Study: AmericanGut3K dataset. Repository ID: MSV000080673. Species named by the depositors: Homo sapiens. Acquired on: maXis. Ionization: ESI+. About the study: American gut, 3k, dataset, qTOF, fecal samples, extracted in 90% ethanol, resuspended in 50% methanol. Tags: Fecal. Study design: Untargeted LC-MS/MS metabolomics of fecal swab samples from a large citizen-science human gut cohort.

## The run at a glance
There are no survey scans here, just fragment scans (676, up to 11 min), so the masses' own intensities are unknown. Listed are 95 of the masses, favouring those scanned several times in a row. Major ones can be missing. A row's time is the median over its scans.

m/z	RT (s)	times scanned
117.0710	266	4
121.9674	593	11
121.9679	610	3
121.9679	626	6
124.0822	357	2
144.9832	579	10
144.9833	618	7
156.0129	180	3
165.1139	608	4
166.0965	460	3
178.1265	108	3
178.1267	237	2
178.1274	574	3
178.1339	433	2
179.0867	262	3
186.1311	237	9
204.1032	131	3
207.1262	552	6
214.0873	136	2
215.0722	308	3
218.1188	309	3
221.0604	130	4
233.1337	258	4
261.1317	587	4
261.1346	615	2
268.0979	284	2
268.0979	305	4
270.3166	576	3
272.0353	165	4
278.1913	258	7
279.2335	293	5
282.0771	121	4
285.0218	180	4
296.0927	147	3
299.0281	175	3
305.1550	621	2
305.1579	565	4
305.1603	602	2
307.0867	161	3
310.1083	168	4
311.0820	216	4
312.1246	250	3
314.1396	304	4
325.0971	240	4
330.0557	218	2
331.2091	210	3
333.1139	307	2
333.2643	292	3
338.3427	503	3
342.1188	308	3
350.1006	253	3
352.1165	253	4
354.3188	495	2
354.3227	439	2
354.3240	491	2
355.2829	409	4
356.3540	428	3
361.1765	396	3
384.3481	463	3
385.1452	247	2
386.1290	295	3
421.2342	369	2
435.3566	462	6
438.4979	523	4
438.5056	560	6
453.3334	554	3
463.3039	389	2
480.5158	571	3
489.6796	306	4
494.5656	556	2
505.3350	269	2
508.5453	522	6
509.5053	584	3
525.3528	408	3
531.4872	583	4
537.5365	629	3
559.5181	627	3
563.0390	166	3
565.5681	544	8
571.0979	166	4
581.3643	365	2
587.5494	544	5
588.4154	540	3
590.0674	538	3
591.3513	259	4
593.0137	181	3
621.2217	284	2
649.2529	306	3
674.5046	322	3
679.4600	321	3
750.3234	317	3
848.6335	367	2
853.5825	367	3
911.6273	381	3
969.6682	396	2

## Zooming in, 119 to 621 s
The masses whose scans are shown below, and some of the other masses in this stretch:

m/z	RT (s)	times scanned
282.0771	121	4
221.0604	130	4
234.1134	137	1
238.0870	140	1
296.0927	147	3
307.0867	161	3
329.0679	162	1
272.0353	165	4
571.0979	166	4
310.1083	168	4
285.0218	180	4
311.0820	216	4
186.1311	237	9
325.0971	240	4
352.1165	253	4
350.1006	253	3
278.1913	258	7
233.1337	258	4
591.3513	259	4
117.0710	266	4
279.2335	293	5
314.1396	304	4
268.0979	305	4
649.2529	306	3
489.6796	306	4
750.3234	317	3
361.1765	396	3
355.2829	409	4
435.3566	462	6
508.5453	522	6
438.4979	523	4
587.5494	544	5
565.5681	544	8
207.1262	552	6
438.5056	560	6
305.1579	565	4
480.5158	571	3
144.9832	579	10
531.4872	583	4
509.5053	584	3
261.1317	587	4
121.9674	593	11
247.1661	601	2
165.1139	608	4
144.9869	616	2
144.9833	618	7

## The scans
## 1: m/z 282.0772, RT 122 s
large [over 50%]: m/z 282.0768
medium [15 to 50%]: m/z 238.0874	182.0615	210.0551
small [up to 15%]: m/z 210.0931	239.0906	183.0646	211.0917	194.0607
Best ion formula, uncertain: C16H12NO4+. This scan alone may not settle the call.

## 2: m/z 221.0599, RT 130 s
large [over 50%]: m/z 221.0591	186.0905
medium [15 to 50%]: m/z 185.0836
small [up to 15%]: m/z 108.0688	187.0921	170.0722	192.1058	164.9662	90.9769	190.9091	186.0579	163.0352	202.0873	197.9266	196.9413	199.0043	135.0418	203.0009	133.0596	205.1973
C10H10ClN4+; most likely C10H9ClN4 as [M+H]+. No structure assigned. This scan alone may not settle the call. Estimated probability 0.85.
Annotated peaks:
108.0688: C6H8N2+•
186.0905: C10H10N4+•
221.0591: C10H10ClN4+ precursor
Structure candidates for C10H9ClN4 [M+H]+, most likely first:
4-N-(5-chloropyrimidin-2-yl)benzene-1,4-diamine, Nc1ccc(Nc2ncc(Cl)cn2)cc1: 0.24
Nc1ccc(Nc2nccc(Cl)n2)cc1 (in silico): 0.11
4-N-(6-chloropyridazin-3-yl)benzene-1,4-diamine, Nc1ccc(Nc2ccc(Cl)nn2)cc1: 0.03
none of these: 0.62

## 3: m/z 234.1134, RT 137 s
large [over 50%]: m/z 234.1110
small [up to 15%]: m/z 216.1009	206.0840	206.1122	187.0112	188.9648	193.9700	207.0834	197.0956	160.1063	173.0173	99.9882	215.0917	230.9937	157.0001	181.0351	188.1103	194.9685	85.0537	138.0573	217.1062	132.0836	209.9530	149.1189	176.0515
Best ion formula, uncertain: C13H16NO3+. This scan alone may not settle the call.

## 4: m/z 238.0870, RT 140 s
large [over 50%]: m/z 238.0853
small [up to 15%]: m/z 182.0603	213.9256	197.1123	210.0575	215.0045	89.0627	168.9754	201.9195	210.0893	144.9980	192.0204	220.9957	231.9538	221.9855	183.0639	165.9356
Best ion formula, uncertain: C15H12NO2+. May be an in-source fragment.

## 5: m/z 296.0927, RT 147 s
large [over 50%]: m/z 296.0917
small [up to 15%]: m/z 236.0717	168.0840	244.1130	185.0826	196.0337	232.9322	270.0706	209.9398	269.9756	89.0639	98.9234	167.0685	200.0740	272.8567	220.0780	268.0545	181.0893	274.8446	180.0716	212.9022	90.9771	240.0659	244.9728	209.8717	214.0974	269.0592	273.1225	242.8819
Best ion formula, uncertain: C17H14NO4+. This scan alone may not settle the call.

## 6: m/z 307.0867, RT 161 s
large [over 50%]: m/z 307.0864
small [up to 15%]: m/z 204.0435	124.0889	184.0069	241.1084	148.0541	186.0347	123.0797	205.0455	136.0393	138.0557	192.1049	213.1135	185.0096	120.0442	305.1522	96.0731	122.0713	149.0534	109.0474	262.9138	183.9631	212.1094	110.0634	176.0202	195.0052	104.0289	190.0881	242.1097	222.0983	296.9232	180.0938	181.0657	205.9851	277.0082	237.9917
Tentatively Cc1cc(C)nc(NS(=O)(=O)c2ccc(NC=O)cc2)n1 (C13H14N4O3S, [M+H]+). Estimated probability 0.69. Likely class: Benzene and substituted derivatives.
Annotated peaks:
120.0442: C7H6NO+
122.0713: C6H8N3+
123.0797: C8H11O+
136.0393: C7H6NO2+
138.0557: C7H8NO2+
148.0541: C4H10N3OS+
184.0069: C7H6NO3S+
186.0347: C8H10O3S+•
204.0435: C6H10N3O3S+
213.1135: C12H13N4+ loss of CH2O3S
241.1084: C13H13N4O+ loss of H2O2S
307.0864: C13H15N4O3S+ precursor
Structure candidates for C13H14N4O3S [M+H]+, most likely first:
Cc1cc(C)nc(NS(=O)(=O)c2ccc(NC=O)cc2)n1: 0.69
none of these: 0.31

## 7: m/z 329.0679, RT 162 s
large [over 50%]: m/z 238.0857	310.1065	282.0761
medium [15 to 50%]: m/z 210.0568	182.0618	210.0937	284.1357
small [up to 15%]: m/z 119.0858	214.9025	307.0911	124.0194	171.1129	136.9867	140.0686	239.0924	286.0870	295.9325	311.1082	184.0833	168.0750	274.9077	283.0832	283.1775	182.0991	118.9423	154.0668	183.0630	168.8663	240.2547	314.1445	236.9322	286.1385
Appears at about the same time as scan 6, and the two masses fit one molecule, C13H14N4O3S, as [M+H]+ there and [M+Na]+ here. Tentatively Cc1cc(C)nc(NS(=O)(=O)c2ccc(NC=O)cc2)n1 (C13H14N4O3S, [M+Na]+). Estimated probability 0.68. Likely class: Benzene and substituted derivatives. Another ion of the same compound would help confirm this.
Annotated peaks:
119.0858: C9H11+
124.0194: C4H7NNaS+
184.0833: C9H11N3Na+
238.0857: C13H10N4O+•
239.0924: C13H11N4O+

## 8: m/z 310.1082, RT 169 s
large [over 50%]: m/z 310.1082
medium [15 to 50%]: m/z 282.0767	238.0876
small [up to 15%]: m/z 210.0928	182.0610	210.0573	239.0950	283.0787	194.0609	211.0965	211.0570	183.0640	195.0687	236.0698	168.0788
Neutral losses: C2H4 to 282.0767. Candidate ion formulas, none certain: C15H17FNO5+, score 0.12.

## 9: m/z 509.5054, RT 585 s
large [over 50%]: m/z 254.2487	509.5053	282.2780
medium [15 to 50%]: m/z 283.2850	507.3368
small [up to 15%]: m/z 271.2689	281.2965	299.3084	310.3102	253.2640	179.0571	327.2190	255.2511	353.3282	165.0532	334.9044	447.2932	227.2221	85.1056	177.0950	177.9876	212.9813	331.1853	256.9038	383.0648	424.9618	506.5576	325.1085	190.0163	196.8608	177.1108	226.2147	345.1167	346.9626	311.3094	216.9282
Best ion formula, uncertain: C32H65N2O2+. This scan alone may not settle the call. Estimated probability 0.77.
Annotated peaks:
226.2147: C14H28NO+
253.2640: C16H33N2+
254.2487: C16H32NO+
282.2780: C18H36NO+
310.3102: C20H40NO+
509.5053: C32H65N2O2+ precursor
Structure candidates for C32H64N2O2 [M+H]+, most likely first:
N-[2-(tetradecanoylamino)ethyl]hexadecanamide, CCCCCCCCCCCCCCCC(=O)NCCNC(=O)CCCCCCCCCCCCC: 0.11
N-[4-(tetradecanoylamino)butyl]tetradecanamide, CCCCCCCCCCCCCC(=O)NCCCCNC(=O)CCCCCCCCCCCCC: 0.03
none of these: 0.86

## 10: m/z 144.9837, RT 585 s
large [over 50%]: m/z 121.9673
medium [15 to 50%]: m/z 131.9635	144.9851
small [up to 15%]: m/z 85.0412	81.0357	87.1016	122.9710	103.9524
Best ion formula, uncertain: C5H2N2NaS+. This scan alone may not settle the call. Much of the strong signal is not assigned to this ion.

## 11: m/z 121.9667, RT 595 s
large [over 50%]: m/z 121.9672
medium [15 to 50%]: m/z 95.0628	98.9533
Reads as inorganic or metal-containing ion. This scan alone may not settle the call. Estimated probability 0.56.

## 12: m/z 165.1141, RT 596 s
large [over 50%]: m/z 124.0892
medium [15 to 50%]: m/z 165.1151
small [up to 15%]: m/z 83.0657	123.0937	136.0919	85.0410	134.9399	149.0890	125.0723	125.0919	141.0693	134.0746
Best ion formula, uncertain: C8H13N4+. This scan alone may not settle the call. Much of the strong signal is not assigned to this ion.

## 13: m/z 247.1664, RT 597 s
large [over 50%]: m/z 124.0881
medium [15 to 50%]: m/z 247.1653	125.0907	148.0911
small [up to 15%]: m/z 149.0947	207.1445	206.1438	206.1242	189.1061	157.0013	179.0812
Composition C12H19N6+; not identified further. This scan alone may not settle the call.

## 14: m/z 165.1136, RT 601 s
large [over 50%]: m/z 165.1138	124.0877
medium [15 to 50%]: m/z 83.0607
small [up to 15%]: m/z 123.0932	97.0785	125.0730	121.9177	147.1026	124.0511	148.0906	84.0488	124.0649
Best ion formula, uncertain: C8H13N4+. This scan alone may not settle the call.

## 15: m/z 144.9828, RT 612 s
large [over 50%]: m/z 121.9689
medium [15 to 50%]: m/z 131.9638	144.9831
Reads as inorganic or metal-containing ion. Estimated probability 0.80.

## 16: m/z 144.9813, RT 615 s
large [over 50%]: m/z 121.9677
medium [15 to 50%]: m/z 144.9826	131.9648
Reads as inorganic or metal-containing ion. Estimated probability 0.80.

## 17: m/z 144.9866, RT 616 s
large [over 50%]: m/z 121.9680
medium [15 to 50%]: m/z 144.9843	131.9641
Reads as inorganic or metal-containing ion. Estimated probability 0.80.

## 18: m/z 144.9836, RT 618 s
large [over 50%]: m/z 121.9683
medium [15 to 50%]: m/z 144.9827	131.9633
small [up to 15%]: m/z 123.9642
Best ion formula, uncertain: C5H2N2NaS+. This scan alone may not settle the call. Much of the strong signal is not assigned to this ion.

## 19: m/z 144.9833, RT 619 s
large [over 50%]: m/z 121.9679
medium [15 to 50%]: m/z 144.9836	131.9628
Best ion formula, uncertain: C5H2N2NaS+. This scan alone may not settle the call. Much of the strong signal is not assigned to this ion.

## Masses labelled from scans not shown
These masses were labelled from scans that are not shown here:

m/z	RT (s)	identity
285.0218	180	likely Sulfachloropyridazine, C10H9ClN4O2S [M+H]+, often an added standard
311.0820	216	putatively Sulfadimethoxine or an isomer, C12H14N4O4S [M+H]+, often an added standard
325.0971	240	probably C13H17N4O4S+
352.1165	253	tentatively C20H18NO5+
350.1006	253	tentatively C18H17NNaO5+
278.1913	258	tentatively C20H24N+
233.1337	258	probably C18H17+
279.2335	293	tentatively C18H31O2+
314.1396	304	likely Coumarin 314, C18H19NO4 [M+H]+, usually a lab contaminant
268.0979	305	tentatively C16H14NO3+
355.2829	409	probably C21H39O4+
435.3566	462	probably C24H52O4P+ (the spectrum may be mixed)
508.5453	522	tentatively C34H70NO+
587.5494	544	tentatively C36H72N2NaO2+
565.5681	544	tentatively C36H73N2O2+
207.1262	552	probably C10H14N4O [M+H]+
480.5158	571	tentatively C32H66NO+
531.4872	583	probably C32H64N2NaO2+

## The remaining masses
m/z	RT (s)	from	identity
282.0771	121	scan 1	tentatively C16H12NO4+
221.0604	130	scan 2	probably C10H9ClN4 [M+H]+
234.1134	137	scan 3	tentatively C13H16NO3+
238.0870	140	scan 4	tentatively C15H12NO2+
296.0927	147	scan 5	tentatively C17H14NO4+
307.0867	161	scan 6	tentatively Cc1cc(C)nc(NS(=O)(=O)c2ccc(NC=O)cc2)n1, C13H14N4O3S [M+H]+
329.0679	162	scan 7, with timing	probably [M+Na]+ of the molecule that gives 307.0867 (tentatively Cc1cc(C)nc(NS(=O)(=O)c2ccc(NC=O)cc2)n1)
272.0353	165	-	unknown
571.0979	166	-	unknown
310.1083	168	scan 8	unknown
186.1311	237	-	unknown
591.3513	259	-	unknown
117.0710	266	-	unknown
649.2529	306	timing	probably [2M+Na]+ of the molecule that gives 314.1396 (likely Coumarin 314), usually a lab contaminant
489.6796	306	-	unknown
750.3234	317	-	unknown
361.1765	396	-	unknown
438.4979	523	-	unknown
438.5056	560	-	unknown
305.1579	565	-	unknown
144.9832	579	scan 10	tentatively C5H2N2NaS+ (the spectrum may be mixed)
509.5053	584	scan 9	tentatively C32H65N2O2+
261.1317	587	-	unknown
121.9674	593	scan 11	probably an inorganic or metal-containing ion
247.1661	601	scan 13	probably C12H19N6+
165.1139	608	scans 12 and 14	tentatively C8H13N4+ (the spectrum may be mixed)
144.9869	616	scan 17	probably an inorganic or metal-containing ion
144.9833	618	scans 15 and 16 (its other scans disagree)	probably an inorganic or metal-containing ion

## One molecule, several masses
- At 161 s, 2 masses probably come from one molecule, tentatively Cc1cc(C)nc(NS(=O)(=O)c2ccc(NC=O)cc2)n1 (C13H14N4O3S): 307.0867 [M+H]+ and 329.0679 [M+Na]+.
- At 304 s, 2 masses probably come from one molecule, likely Coumarin 314 (C18H19NO4), usually a lab contaminant: 314.1396 [M+H]+ and 649.2529 [2M+Na]+.